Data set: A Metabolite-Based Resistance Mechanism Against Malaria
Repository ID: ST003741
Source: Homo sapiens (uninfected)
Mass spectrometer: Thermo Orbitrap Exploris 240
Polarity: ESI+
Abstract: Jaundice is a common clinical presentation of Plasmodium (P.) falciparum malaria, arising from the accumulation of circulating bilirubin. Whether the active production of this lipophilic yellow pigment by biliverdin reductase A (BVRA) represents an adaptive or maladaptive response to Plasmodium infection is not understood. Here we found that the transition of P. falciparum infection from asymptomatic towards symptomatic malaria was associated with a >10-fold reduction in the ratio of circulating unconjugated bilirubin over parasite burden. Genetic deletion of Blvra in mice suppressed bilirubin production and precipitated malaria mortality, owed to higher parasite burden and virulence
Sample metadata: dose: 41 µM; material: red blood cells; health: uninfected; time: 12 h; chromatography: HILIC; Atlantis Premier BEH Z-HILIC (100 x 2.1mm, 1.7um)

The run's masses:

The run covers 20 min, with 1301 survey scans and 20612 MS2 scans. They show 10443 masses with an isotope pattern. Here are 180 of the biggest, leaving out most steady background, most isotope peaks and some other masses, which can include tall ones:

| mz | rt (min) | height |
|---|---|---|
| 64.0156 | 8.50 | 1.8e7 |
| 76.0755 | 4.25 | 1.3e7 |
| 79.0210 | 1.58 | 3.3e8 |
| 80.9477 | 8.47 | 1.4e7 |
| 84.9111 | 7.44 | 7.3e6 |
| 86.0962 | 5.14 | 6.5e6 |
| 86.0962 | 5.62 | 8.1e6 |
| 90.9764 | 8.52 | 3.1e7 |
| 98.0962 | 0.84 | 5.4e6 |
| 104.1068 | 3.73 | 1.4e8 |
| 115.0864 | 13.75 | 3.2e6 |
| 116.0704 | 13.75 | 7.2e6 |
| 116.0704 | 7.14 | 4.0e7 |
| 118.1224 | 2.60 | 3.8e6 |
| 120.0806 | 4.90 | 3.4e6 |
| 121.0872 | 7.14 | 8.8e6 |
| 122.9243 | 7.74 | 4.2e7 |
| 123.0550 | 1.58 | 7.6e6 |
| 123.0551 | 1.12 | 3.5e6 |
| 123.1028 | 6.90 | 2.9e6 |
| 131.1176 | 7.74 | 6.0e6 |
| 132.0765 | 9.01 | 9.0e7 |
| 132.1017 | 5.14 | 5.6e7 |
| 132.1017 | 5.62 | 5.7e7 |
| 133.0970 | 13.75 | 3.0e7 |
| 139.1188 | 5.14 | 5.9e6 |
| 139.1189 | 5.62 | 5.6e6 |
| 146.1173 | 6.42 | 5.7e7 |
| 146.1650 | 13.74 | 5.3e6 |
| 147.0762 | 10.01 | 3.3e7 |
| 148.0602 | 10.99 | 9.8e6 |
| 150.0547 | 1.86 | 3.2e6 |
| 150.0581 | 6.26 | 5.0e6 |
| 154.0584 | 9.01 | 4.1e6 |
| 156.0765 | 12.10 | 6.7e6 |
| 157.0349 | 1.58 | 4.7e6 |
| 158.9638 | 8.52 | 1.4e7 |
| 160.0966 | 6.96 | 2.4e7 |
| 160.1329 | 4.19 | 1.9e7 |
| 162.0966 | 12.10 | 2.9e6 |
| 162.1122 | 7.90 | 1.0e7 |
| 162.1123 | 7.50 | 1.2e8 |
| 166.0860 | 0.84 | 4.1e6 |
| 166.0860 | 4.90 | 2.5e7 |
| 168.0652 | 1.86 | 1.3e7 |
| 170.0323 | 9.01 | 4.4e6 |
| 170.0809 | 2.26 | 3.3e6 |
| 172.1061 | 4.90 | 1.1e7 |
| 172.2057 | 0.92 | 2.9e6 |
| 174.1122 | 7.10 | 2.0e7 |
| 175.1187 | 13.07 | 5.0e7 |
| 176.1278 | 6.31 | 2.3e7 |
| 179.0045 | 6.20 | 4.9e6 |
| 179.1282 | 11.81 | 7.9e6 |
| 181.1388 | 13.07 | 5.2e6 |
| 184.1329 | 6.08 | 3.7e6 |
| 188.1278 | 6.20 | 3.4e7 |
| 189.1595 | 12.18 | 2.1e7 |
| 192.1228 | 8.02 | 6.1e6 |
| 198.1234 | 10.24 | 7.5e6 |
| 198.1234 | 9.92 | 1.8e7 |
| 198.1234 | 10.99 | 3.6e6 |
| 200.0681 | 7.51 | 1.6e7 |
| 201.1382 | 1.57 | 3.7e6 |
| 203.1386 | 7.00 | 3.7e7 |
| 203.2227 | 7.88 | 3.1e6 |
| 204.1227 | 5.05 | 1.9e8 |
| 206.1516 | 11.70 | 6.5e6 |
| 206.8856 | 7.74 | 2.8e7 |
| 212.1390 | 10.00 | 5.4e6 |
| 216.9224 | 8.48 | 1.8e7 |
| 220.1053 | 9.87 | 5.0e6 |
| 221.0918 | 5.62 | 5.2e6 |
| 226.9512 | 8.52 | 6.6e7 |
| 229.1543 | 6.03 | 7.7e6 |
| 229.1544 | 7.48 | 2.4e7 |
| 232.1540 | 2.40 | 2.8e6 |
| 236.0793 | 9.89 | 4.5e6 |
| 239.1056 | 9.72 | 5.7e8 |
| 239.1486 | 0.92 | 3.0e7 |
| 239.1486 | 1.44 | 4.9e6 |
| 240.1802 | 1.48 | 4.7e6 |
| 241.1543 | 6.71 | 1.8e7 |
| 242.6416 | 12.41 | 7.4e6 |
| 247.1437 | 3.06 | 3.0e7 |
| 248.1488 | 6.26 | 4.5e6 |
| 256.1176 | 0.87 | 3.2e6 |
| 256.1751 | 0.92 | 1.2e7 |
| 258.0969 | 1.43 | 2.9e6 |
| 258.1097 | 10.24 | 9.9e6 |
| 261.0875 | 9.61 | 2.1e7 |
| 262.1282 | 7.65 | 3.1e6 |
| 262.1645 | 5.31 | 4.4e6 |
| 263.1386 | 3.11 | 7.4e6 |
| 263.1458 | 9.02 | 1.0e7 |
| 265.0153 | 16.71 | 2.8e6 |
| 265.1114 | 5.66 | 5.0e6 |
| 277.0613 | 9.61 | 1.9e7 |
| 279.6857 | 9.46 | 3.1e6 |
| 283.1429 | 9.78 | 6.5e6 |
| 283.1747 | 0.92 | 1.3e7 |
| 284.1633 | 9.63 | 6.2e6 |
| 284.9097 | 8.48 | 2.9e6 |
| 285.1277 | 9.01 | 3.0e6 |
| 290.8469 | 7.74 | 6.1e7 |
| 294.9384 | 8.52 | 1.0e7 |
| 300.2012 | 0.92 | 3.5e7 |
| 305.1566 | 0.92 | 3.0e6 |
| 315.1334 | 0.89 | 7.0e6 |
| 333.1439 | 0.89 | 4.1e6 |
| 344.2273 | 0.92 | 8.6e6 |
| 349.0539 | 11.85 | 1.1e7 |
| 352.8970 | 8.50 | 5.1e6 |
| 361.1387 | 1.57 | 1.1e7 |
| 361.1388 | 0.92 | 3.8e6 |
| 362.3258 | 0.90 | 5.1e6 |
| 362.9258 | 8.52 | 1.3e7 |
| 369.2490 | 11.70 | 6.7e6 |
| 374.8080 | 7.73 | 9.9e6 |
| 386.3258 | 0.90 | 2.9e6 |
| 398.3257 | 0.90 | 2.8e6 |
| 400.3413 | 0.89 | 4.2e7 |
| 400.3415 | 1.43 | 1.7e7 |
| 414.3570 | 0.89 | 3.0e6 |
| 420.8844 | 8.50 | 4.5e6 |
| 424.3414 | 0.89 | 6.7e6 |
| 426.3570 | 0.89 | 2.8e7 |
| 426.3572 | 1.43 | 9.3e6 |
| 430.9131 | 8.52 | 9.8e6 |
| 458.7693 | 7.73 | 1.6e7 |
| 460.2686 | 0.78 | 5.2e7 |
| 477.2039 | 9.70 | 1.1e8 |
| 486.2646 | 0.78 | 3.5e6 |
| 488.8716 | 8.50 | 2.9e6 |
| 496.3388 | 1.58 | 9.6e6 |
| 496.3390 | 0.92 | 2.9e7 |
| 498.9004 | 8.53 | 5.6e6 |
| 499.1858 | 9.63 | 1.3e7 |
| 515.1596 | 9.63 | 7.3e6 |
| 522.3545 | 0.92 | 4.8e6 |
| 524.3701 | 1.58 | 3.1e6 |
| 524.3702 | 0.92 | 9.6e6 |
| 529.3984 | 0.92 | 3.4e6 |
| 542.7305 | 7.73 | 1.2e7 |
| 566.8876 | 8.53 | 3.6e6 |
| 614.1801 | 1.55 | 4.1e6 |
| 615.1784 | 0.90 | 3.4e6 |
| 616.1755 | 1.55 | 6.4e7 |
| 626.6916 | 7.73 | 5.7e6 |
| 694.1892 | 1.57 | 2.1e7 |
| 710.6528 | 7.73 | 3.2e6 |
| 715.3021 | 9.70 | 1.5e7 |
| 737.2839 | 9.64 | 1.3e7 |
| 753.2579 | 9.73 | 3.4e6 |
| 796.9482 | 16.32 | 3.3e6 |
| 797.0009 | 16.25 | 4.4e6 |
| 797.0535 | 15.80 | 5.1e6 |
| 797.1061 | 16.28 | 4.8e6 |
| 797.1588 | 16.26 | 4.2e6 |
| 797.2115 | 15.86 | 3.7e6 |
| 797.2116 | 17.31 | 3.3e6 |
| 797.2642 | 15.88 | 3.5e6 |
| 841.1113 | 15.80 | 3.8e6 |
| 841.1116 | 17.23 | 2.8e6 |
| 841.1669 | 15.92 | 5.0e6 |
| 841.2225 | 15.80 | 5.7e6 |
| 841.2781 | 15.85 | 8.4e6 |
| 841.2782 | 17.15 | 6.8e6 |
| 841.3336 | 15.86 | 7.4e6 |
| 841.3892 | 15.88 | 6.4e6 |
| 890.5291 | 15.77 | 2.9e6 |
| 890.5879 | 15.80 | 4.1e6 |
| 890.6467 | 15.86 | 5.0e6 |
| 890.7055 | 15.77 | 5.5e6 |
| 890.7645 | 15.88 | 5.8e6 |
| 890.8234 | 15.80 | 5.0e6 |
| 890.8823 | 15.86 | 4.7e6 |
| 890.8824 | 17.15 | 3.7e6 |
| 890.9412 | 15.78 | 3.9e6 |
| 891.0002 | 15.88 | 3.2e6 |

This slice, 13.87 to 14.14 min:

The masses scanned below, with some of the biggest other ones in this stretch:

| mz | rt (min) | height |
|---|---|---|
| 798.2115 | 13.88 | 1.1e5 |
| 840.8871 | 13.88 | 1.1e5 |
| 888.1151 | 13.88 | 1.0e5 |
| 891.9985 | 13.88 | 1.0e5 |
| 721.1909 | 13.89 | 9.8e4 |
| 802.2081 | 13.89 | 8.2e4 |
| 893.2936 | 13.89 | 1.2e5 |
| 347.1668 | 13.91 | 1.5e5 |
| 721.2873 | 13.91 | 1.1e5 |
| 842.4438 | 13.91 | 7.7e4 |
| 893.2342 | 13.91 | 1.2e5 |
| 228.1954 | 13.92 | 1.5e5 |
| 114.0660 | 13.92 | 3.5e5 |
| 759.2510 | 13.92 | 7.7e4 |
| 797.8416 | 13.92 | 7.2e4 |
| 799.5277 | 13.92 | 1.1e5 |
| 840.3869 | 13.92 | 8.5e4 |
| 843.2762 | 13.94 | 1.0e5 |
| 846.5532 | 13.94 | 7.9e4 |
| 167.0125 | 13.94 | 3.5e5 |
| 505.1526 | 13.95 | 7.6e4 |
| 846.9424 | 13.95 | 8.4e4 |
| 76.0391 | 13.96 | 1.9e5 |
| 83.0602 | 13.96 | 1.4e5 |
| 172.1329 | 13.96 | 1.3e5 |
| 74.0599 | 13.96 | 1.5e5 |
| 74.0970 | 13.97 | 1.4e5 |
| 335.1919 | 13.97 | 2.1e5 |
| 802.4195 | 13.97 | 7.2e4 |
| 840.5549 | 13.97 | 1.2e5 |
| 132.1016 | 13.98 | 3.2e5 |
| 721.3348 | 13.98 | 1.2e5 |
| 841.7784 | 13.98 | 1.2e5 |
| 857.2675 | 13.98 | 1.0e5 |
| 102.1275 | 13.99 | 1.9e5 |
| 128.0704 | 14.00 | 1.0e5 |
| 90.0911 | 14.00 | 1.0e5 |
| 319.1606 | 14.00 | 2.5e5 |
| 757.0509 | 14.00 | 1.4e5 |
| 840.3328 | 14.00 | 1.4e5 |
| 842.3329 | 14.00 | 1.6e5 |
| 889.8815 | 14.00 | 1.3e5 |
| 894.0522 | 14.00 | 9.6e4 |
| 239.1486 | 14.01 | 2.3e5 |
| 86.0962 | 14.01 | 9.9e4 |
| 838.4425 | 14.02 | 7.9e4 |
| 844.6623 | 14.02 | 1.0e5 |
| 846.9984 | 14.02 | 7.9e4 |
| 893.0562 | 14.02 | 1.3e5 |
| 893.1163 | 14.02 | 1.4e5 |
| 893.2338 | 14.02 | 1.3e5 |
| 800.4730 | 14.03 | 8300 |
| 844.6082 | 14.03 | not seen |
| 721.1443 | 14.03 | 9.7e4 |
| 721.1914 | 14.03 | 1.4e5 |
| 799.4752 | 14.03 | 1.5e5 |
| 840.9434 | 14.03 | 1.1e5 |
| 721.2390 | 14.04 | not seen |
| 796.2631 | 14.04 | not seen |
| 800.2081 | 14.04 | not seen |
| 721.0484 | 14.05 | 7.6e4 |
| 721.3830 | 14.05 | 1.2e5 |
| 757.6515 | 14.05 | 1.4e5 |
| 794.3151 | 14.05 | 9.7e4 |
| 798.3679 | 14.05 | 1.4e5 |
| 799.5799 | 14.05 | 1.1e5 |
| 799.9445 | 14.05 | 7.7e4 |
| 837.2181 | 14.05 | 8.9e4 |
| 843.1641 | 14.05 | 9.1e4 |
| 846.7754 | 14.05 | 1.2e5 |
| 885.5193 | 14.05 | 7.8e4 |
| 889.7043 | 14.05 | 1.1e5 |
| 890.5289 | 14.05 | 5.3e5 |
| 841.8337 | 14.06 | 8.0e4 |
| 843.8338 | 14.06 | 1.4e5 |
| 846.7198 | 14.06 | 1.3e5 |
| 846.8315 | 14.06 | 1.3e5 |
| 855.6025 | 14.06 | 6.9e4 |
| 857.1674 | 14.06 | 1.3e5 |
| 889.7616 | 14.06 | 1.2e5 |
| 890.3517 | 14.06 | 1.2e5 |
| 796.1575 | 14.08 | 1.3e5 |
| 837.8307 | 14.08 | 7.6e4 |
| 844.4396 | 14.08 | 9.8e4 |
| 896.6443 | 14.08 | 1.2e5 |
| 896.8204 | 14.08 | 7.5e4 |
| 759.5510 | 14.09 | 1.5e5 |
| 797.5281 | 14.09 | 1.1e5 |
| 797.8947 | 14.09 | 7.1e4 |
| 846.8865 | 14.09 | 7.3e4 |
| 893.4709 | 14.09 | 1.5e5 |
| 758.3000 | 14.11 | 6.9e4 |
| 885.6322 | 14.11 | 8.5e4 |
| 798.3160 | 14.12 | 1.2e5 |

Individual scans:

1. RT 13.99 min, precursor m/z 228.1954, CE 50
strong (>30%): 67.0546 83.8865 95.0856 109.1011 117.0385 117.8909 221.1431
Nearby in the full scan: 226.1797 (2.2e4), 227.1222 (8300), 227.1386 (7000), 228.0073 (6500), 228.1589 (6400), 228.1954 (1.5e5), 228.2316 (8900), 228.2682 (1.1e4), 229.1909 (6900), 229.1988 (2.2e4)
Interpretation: Composition C13H26NO2+; not identified further. Some main peaks are unassigned, so the spectrum may be mixed.

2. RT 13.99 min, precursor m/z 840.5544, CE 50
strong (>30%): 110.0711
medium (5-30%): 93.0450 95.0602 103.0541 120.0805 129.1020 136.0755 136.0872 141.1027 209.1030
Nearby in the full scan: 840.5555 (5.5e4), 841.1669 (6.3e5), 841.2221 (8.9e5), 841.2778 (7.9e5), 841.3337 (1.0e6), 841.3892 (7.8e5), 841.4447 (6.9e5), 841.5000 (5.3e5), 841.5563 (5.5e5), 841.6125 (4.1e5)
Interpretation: Low-mass fragments fit 136.0872 C7H10N3+, 136.0755 C8H10NO+, 129.1020 C6H13N2O+, 120.0805 C8H10N+, 110.0711 C5H8N3+, 103.0541 C8H7+, 95.0602 C5H7N2+, 93.0450 C5H5N2+. Possible markers: 120.0805 (phenylalanine immonium), 110.0711 (histidine immonium). Formula: undetermined. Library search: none. The spectrum may be mixed.

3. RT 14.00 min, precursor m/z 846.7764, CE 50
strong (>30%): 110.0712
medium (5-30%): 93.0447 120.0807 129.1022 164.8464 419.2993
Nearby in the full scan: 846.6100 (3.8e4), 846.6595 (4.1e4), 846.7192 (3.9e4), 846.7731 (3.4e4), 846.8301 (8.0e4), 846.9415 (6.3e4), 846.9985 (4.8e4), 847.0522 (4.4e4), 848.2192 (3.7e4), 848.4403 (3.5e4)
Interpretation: Low-mass fragments fit 129.1022 C6H13N2O+, 120.0807 C8H10N+, 110.0712 C5H8N3+, 93.0447 C5H5N2+. Possible markers: 120.0807 (phenylalanine immonium), 110.0712 (histidine immonium). Formula: undetermined. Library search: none. The spectrum may be mixed.

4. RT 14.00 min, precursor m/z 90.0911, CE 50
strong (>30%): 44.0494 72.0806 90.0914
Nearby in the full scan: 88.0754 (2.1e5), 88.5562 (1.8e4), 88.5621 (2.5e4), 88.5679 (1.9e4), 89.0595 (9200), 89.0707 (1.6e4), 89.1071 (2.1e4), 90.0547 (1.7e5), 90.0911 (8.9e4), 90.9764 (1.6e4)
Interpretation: C4H12NO+; most likely C4H11NO as [M+H]+. No structure assigned. Class: Organonitrogen compounds. The spectrum may be mixed.
Ranked candidates for C4H11NO [M+H]+:
2-(ethylamino)ethanol, CCNCCO 27%
Dimethylethanolamine, CN(C)CCO 25%
3-(methylamino)propan-1-ol, CNCCCO 5%
not listed 43%
Annotated peaks:
90.0914: C4H12NO+ precursor
72.0806: C4H10N+ (H2O lost)
44.0494: C2H6N+ (C2H6O lost)

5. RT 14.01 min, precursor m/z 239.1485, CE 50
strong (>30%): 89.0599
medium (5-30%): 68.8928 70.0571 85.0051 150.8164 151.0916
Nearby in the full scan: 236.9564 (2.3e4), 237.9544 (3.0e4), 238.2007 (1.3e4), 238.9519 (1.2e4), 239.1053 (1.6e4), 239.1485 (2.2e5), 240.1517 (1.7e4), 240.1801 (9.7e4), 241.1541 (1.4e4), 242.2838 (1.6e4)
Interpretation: Tentative composition C10H23O6+.

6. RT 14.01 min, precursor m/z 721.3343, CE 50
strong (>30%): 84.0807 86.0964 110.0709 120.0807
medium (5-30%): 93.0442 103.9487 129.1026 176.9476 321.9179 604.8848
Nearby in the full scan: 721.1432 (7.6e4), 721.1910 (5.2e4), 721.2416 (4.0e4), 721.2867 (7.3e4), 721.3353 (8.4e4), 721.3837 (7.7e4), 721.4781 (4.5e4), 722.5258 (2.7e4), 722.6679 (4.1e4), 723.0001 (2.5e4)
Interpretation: Low-mass fragments fit 129.1026 C6H13N2O+, 120.0807 C8H10N+, 110.0709 C5H8N3+, 93.0442 C5H5N2+, 86.0964 C5H12N+, 84.0807 C5H10N+. Possible markers: 120.0807 (phenylalanine immonium), 110.0709 (histidine immonium), 86.0964 (leucine or isoleucine immonium). Formula: undetermined. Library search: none. The spectrum may be mixed.

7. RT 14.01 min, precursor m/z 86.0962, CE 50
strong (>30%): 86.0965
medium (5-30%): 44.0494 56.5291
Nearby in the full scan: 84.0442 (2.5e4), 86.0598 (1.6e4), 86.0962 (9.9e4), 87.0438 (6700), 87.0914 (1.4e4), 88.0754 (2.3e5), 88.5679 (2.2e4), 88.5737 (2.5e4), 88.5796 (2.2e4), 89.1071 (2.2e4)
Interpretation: C5H12N+; most likely C5H11N as [M+H]+. No structure assigned. This scan alone may not settle the call.
Ranked candidates:
Piperidine, C1CCNCC1 as [M+H]+ 28%
4-aminopentan-2-ol, CC(N)CC(C)O as [M+H-H2O]+ 5%
3-methylbutan-1-imine, CC(C)CC=N as [M+H]+ 3%
not listed 64%
Annotated peaks:
86.0965: C5H12N+ precursor
44.0494: C2H6N+ (C3H6 lost)

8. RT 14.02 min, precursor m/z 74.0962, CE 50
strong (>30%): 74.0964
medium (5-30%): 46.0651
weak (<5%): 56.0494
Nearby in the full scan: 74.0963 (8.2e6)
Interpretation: Composition C4H12N+; not identified further. Possibly formed in the source.
Annotated peaks:
74.0964: C4H12N+ precursor
46.0651: C2H8N+ (C2H4 lost)

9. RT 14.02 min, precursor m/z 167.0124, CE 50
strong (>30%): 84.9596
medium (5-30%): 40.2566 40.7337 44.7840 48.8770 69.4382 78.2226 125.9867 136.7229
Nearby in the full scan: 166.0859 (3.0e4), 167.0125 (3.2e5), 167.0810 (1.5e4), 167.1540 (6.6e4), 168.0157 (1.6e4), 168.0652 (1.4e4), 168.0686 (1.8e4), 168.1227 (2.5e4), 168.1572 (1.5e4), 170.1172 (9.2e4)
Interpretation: Reads as calcium adduct ion (CaC5H7N2O2+). This scan alone may not settle the call.

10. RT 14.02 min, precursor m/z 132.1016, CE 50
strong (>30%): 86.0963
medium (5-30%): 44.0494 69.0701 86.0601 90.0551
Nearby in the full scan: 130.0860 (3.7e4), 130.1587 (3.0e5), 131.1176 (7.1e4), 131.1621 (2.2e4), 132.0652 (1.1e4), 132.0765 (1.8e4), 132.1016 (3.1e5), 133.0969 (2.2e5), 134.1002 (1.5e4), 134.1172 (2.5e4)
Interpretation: [M+H]+ of C6H13NO2; probably Leucine, CC(C)CC(N)C(=O)O or a near isomer. Class: Carboxylic acids and derivatives.
Annotated peaks:
90.0551: C3H8NO2+ (C3H6 lost)
86.0963: C5H12N+ (CH2O2 lost)
86.0601: C4H8NO+ (C2H6O lost)
69.0701: C5H9+ (CH5NO2 lost)
44.0494: C2H6N+ (C4H8O2 lost)

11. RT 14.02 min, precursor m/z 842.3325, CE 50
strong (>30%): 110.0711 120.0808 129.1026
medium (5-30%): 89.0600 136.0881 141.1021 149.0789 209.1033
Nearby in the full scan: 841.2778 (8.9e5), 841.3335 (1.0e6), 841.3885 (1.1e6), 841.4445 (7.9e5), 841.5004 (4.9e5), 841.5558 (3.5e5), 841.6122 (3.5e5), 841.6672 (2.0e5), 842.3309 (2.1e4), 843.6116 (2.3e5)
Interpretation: Low-mass fragments fit 141.1021 C7H13N2O+, 120.0808 C8H10N+, 110.0711 C5H8N3+, 89.0600 C4H9O2+. Possible markers: 120.0808 (phenylalanine immonium), 110.0711 (histidine immonium). Formula: undetermined. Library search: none. The spectrum may be mixed.

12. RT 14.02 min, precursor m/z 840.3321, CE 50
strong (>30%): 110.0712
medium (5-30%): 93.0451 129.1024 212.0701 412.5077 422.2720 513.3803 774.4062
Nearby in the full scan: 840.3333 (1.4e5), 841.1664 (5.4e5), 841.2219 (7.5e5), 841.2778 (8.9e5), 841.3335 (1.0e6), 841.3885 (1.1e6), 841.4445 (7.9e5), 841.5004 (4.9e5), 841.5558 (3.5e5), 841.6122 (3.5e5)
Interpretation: Low-mass fragments fit 129.1024 C6H13N2O+, 110.0712 C5H8N3+, 93.0451 C5H5N2+. Possible markers: 110.0712 (histidine immonium). Formula: undetermined. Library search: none. The spectrum may be mixed.

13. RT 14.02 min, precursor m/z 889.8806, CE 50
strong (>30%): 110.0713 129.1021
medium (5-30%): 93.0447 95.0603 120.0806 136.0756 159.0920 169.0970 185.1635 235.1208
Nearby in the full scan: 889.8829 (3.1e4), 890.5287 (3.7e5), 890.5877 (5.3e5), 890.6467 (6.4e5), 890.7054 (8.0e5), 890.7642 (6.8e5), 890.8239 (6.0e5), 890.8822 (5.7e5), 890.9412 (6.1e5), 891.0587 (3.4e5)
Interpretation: Low-mass fragments fit 169.0970 C8H13N2O2+, 159.0920 C10H11N2+, 136.0756 C8H10NO+, 129.1021 C6H13N2O+, 120.0806 C8H10N+, 110.0713 C5H8N3+, 95.0603 C5H7N2+, 93.0447 C5H5N2+. Possible markers: 120.0806 (phenylalanine immonium), 110.0713 (histidine immonium). Formula: undetermined. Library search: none. The spectrum may be mixed.

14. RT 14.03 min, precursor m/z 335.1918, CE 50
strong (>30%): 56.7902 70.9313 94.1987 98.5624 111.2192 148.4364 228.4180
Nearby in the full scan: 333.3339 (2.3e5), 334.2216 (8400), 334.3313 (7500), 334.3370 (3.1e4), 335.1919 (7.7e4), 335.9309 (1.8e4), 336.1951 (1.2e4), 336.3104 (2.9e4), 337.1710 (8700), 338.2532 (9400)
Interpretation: Composition C13H27N4O6+; not identified further. This scan alone may not settle the call. Some main peaks are unassigned, so the spectrum may be mixed.

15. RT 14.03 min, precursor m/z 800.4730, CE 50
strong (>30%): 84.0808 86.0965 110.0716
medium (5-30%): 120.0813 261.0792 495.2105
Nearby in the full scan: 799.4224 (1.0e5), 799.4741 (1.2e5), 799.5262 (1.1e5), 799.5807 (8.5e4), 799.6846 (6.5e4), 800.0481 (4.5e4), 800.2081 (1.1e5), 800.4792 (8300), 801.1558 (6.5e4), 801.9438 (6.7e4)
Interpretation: Low-mass fragments fit 110.0716 C5H8N3+, 86.0965 C5H12N+, 84.0808 C5H10N+. Possible markers: 110.0716 (histidine immonium), 86.0965 (leucine or isoleucine immonium), 84.0808 (lysine or pipecolate immonium). Formula: undetermined. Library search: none. The spectrum may be mixed.

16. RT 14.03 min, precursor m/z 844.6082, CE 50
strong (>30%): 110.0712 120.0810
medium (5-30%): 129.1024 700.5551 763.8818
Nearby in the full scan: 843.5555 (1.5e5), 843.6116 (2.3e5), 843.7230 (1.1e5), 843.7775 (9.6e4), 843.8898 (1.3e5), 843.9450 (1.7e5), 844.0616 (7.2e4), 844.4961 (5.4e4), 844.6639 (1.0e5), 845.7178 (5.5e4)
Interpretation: Low-mass fragments fit 129.1024 C6H13N2O+, 120.0810 C8H10N+, 110.0712 C5H8N3+. Possible markers: 120.0810 (phenylalanine immonium), 110.0712 (histidine immonium). Formula: undetermined. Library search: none.

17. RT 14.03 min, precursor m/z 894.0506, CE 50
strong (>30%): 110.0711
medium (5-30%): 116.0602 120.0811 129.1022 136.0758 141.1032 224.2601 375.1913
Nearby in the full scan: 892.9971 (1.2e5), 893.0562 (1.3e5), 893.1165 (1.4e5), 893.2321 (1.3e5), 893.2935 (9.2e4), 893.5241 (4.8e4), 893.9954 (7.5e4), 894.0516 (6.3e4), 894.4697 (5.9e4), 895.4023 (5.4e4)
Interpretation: Low-mass fragments fit 136.0758 C8H10NO+, 129.1022 C6H13N2O+, 120.0811 C8H10N+, 110.0711 C5H8N3+. Possible markers: 120.0811 (phenylalanine immonium), 110.0711 (histidine immonium). Formula: undetermined. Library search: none. The spectrum may be mixed.

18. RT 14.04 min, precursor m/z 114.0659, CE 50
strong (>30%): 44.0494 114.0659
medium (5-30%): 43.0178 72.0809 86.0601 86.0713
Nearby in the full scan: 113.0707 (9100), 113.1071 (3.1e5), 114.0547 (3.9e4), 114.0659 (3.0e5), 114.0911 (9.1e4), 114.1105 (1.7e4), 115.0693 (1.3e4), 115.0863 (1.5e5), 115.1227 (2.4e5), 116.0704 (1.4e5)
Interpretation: [M+H]+ of C4H7N3O, probably Creatinine, CN1CC(=O)NC1=N.
Ranked candidates for C4H7N3O [M+H]+:
Creatinine, CN1CC(=O)NC1=N 87%
not listed 13%
Annotated peaks:
114.0659: C4H8N3O+ precursor
86.0713: C3H8N3+ (CO lost)
44.0494: C2H6N+ (C2H2N2O lost)
43.0178: C2H3O+ (C2H5N3 lost)

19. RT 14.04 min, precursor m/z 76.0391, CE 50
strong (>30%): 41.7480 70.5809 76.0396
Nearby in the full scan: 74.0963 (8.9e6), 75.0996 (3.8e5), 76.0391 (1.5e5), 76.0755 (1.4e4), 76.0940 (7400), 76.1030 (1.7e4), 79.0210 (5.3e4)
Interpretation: Tentative composition C2H6NO2+. This scan alone may not settle the call. Some main peaks are unassigned, so the spectrum may be mixed.

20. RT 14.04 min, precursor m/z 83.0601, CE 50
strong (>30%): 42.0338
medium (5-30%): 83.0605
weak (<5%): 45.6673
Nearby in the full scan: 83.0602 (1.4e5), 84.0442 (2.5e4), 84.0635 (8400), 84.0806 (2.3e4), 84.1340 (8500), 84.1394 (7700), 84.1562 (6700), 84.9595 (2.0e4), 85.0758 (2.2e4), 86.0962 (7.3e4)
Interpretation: Composition C4H7N2+; not identified further. This scan alone may not settle the call.
Annotated peaks:
83.0605: C4H7N2+ precursor
42.0338: C2H4N+ (C2H3N lost)

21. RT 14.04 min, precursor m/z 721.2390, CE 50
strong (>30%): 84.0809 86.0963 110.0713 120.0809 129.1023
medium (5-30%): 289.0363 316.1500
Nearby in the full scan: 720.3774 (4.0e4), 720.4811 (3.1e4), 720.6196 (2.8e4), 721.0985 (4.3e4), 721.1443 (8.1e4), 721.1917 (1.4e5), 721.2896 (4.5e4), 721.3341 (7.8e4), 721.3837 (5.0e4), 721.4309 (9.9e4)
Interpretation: Low-mass fragments fit 129.1023 C6H13N2O+, 120.0809 C8H10N+, 110.0713 C5H8N3+, 86.0963 C5H12N+, 84.0809 C5H10N+. Possible markers: 120.0809 (phenylalanine immonium), 110.0713 (histidine immonium), 86.0963 (leucine or isoleucine immonium). Ranked ion formulas (unconfirmed): C28H41N4O18+ 0.09. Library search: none.

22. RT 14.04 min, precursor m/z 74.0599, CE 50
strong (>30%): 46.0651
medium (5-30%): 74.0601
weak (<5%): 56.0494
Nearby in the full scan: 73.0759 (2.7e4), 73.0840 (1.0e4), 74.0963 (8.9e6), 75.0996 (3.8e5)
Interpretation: Tentatively Dimethylformamide, CN(C)C=O (C3H7NO, [M+H]+). The spectrum may be mixed.
Ranked candidates for C3H7NO [M+H]+:
Dimethylformamide, CN(C)C=O 53%
N-Methylacetamide, CNC(C)=O 13%
Aminoacetone, CC(=O)CN 4%
Propanamide, CCC(N)=O 3%
not listed 27%
Annotated peaks:
74.0601: C3H8NO+ precursor
56.0494: C3H6N+ (H2O lost)
46.0651: C2H8N+ (CO lost)

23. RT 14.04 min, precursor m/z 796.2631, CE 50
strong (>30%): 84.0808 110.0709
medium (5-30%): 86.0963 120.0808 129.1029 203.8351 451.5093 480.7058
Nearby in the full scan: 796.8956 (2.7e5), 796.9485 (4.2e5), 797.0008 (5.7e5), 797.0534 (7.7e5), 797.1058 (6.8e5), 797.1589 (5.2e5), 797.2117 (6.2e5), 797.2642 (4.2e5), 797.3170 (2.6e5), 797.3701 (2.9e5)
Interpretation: Low-mass fragments fit 120.0808 C8H10N+, 110.0709 C5H8N3+, 86.0963 C5H12N+, 84.0808 C5H10N+. Possible markers: 120.0808 (phenylalanine immonium), 110.0709 (histidine immonium), 86.0963 (leucine or isoleucine immonium). Formula: undetermined. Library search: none.

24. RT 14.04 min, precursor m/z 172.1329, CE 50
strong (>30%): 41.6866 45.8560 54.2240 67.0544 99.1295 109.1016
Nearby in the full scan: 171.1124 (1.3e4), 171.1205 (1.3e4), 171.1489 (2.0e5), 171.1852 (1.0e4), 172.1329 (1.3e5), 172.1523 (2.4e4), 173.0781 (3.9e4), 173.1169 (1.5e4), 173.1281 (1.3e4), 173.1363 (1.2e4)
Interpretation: Composition C9H18NO2+; not identified further. Some main peaks are unassigned, so the spectrum may be mixed.

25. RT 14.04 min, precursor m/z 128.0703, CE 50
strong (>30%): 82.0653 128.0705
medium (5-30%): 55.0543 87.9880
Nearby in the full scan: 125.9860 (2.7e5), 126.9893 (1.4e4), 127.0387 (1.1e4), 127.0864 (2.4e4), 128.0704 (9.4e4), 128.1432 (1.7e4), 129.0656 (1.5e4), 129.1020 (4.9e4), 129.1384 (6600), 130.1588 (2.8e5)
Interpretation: C6H10NO2+; most likely C6H9NO2 as [M+H]+. No structure assigned.
Ranked candidates for C6H9NO2 [M+H]+:
2,3,4,5-tetrahydropyridine-2-carboxylic acid, O=C(O)C1CCCC=N1 28%
4-Methylene-proline, C=C1CNC(C(=O)O)C1 11%
[(2R)-4-methylidenepyrrolidin-2-yl] formate, C=C1CNC(OC=O)C1 3%
not listed 58%
Annotated peaks:
128.0705: C6H10NO2+ precursor
82.0653: C5H8N+ (CH2O2 lost)
55.0543: C4H7+ (C2H3NO2 lost)

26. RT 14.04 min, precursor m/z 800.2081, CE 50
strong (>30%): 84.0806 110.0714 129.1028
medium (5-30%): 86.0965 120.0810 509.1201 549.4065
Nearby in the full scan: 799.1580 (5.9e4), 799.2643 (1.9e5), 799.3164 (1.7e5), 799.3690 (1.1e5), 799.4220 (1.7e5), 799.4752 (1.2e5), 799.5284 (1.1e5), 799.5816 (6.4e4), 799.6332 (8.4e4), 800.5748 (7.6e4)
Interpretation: Low-mass fragments fit 120.0810 C8H10N+, 110.0714 C5H8N3+, 86.0965 C5H12N+, 84.0806 C5H10N+. Possible markers: 110.0714 (histidine immonium), 86.0965 (leucine or isoleucine immonium), 84.0806 (lysine or pipecolate immonium). Formula: undetermined. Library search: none.

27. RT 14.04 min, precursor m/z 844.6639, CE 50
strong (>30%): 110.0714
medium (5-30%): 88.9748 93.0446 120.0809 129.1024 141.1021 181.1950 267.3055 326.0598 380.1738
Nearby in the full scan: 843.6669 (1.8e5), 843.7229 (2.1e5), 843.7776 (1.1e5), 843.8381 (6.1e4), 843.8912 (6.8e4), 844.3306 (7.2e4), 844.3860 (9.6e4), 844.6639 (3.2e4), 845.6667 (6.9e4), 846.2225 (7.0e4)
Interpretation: Low-mass fragments fit 141.1021 C7H13N2O+, 129.1024 C6H13N2O+, 120.0809 C8H10N+, 110.0714 C5H8N3+, 93.0446 C5H5N2+. Possible markers: 120.0809 (phenylalanine immonium), 110.0714 (histidine immonium). Formula: undetermined. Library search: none. The spectrum may be mixed.

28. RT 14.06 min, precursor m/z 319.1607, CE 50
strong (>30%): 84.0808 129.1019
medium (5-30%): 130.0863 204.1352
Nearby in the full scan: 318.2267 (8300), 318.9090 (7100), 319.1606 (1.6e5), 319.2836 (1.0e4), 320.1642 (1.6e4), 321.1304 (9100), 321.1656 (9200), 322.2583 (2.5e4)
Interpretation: [M+H]+ of C12H22N4O6; a weak lead is aspartylglycyllysine, NCCCCC(NC(=O)CNC(=O)C(N)CC(=O)O)C(=O)O or something close to it.
Annotated peaks:
130.0863: C6H12NO2+
129.1019: C6H13N2O+
84.0808: C5H10N+

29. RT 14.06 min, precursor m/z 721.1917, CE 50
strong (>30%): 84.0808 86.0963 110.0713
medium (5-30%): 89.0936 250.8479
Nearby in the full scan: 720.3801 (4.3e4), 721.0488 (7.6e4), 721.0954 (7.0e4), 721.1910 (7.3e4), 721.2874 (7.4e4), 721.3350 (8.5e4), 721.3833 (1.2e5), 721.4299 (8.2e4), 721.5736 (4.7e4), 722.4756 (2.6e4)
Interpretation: Low-mass fragments fit 110.0713 C5H8N3+, 86.0963 C5H12N+, 84.0808 C5H10N+. Possible markers: 110.0713 (histidine immonium), 86.0963 (leucine or isoleucine immonium), 84.0808 (lysine or pipecolate immonium). Formula: undetermined. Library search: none. The spectrum may be mixed.

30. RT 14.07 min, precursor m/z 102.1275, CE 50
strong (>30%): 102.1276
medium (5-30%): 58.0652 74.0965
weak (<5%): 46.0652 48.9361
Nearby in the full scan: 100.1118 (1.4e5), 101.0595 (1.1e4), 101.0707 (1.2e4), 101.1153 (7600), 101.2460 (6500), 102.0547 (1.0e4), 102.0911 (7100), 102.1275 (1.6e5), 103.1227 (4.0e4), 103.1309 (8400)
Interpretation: [M+H]+ of C6H15N, probably Triethylamine, CCN(CC)CC.
Ranked candidates for C6H15N [M+H]+:
Triethylamine, CCN(CC)CC 71%
not listed 29%
Annotated peaks:
102.1276: C6H16N+ precursor
74.0965: C4H12N+ (C2H4 lost)
58.0652: C3H8N+ (C3H8 lost)
46.0652: C2H8N+ (C4H8 lost)

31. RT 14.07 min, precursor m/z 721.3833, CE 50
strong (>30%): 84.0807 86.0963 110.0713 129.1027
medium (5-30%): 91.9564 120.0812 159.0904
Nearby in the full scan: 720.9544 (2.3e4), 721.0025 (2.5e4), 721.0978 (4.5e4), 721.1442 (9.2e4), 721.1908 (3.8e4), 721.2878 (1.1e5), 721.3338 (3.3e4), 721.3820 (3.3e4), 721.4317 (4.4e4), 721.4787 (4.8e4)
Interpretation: Low-mass fragments fit 110.0713 C5H8N3+, 86.0963 C5H12N+, 84.0807 C5H10N+. Possible markers: 110.0713 (histidine immonium), 86.0963 (leucine or isoleucine immonium), 84.0807 (lysine or pipecolate immonium). Formula: undetermined. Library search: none. The spectrum may be mixed.

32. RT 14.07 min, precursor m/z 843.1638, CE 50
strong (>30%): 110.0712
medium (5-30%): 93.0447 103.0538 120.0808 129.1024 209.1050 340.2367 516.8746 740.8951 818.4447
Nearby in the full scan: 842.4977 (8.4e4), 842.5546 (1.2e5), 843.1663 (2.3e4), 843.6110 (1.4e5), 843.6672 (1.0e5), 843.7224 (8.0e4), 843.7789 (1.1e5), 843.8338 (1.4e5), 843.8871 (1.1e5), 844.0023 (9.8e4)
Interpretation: Low-mass fragments fit 129.1024 C6H13N2O+, 120.0808 C8H10N+, 110.0712 C5H8N3+, 103.0538 C8H7+, 93.0447 C5H5N2+. Possible markers: 120.0808 (phenylalanine immonium), 110.0712 (histidine immonium). Formula: undetermined. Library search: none. The spectrum may be mixed.

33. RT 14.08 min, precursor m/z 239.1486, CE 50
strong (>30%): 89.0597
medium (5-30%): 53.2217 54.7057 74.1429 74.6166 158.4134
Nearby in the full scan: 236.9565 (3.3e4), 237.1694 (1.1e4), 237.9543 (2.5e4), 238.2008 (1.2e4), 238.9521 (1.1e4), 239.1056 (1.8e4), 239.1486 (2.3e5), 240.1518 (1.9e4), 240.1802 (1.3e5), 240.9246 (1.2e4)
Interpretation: Composition C10H23O6+; not identified further. This scan alone may not settle the call. Some main peaks are unassigned, so the spectrum may be mixed.

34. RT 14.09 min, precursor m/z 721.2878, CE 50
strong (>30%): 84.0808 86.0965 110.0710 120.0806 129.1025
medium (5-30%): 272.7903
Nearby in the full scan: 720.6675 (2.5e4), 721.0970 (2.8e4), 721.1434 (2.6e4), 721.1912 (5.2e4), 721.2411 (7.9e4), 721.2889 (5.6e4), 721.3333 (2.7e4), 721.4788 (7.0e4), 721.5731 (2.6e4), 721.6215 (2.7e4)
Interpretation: Low-mass fragments fit 129.1025 C6H13N2O+, 120.0806 C8H10N+, 110.0710 C5H8N3+, 86.0965 C5H12N+, 84.0808 C5H10N+. Possible markers: 120.0806 (phenylalanine immonium), 110.0710 (histidine immonium), 86.0965 (leucine or isoleucine immonium). Formula: undetermined. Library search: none. The spectrum may be mixed.

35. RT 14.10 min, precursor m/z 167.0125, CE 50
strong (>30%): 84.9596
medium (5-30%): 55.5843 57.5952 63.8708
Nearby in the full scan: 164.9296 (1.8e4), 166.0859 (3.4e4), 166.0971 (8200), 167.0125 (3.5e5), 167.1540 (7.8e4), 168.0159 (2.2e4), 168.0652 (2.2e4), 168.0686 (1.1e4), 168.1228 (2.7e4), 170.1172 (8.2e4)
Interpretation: Reads as calcium adduct ion (CaC5H7N2O2+). This scan alone may not settle the call.

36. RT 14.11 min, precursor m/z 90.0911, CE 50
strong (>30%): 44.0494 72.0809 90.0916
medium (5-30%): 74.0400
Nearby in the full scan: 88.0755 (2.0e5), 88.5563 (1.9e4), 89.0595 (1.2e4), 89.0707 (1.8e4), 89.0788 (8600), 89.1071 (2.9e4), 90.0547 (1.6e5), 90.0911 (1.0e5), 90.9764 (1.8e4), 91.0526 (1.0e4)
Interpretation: C4H12NO+; most likely C4H11NO as [M+H]+. No structure assigned. The spectrum may be mixed.
Ranked candidates for C4H11NO [M+H]+:
Dimethylethanolamine, CN(C)CCO 41%
2-(ethylamino)ethanol, CCNCCO 9%
not listed 50%
Annotated peaks:
90.0916: C4H12NO+ precursor
72.0809: C4H10N+ (H2O lost)
44.0494: C2H6N+ (C2H6O lost)

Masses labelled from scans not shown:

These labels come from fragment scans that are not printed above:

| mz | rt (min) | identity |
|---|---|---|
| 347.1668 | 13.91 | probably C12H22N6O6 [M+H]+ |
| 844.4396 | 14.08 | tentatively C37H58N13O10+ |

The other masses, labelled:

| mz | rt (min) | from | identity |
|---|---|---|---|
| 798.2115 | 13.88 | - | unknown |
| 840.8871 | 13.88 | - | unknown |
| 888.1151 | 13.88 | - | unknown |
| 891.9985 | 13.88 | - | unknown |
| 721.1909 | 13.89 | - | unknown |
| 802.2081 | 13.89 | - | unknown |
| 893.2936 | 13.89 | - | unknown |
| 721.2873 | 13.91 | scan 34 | unknown |
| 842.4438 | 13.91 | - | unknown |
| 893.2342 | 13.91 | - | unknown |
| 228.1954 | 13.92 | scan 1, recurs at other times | probably C13H26NO2+ (the spectrum may be mixed) (perhaps background, or a peak's tail) |
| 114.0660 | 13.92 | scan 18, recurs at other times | likely Creatinine, C4H7N3O [M+H]+ (perhaps background, or a peak's tail) |
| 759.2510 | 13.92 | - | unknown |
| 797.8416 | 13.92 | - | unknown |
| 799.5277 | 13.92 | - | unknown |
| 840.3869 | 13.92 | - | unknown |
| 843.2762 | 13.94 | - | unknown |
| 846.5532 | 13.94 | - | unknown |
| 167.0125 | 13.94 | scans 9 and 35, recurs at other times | probably a calcium adduct ion (perhaps background, or a peak's tail) |
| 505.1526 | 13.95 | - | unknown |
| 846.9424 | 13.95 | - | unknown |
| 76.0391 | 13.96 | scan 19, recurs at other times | tentatively C2H6NO2+ (the spectrum may be mixed) (perhaps background, or a peak's tail) |
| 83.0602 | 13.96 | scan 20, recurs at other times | probably C4H7N2+ (perhaps background, or a peak's tail) |
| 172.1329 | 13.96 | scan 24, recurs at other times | probably C9H18NO2+ (the spectrum may be mixed) (perhaps background, or a peak's tail) |
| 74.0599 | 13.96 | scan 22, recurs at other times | tentatively Dimethylformamide, C3H7NO [M+H]+ (the spectrum may be mixed), usually a lab contaminant (perhaps background, or a peak's tail) |
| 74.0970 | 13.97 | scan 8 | C4H12N+ |
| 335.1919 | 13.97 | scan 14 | probably C13H27N4O6+ (the spectrum may be mixed) |
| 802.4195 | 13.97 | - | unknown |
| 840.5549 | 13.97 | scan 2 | unknown |
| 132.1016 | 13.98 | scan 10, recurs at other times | likely Leucine or an isomer, C6H13NO2 [M+H]+ (perhaps background, or a peak's tail) |
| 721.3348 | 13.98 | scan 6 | unknown |
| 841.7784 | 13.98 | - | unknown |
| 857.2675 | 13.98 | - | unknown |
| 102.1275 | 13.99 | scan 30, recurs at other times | likely Triethylamine, C6H15N [M+H]+, usually a lab contaminant (perhaps background, or a peak's tail) |
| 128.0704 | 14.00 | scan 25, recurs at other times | probably C6H9NO2 [M+H]+ (perhaps background, or a peak's tail) |
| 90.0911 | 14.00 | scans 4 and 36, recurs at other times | probably C4H11NO [M+H]+ (the spectrum may be mixed) (perhaps background, or a peak's tail) |
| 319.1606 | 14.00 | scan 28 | tentatively aspartylglycyllysine or an isomer, C12H22N4O6 [M+H]+ |
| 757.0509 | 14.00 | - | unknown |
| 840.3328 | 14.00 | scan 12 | unknown |
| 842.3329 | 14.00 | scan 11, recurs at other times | unknown (perhaps background, or a peak's tail) |
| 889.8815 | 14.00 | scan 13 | unknown |
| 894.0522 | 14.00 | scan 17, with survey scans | probably an isotope peak of 893.0562 |
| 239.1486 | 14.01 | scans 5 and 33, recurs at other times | tentatively C10H23O6+ (perhaps background, or a peak's tail) |
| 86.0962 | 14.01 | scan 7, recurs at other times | probably C5H11N [M+H]+ (perhaps background, or a peak's tail) |
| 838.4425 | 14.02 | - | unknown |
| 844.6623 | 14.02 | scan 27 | unknown |
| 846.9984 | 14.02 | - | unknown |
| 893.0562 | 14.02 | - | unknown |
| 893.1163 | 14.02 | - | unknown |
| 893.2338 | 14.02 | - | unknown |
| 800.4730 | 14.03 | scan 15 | unknown |
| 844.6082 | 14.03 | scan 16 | unknown |
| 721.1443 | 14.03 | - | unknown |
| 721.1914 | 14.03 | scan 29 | unknown |
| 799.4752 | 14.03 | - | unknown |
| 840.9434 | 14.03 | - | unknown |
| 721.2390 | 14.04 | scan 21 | unknown |
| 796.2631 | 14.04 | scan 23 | unknown |
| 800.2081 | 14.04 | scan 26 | unknown |
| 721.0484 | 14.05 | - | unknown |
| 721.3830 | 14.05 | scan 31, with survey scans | probably an isotope peak of 721.0484 |
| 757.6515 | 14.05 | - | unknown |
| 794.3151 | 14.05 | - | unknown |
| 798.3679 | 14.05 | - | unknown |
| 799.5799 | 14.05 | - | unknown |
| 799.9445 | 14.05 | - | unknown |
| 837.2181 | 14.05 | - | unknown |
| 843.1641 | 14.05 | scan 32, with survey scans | probably an isotope peak of 842.4990 |
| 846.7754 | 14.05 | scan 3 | unknown |
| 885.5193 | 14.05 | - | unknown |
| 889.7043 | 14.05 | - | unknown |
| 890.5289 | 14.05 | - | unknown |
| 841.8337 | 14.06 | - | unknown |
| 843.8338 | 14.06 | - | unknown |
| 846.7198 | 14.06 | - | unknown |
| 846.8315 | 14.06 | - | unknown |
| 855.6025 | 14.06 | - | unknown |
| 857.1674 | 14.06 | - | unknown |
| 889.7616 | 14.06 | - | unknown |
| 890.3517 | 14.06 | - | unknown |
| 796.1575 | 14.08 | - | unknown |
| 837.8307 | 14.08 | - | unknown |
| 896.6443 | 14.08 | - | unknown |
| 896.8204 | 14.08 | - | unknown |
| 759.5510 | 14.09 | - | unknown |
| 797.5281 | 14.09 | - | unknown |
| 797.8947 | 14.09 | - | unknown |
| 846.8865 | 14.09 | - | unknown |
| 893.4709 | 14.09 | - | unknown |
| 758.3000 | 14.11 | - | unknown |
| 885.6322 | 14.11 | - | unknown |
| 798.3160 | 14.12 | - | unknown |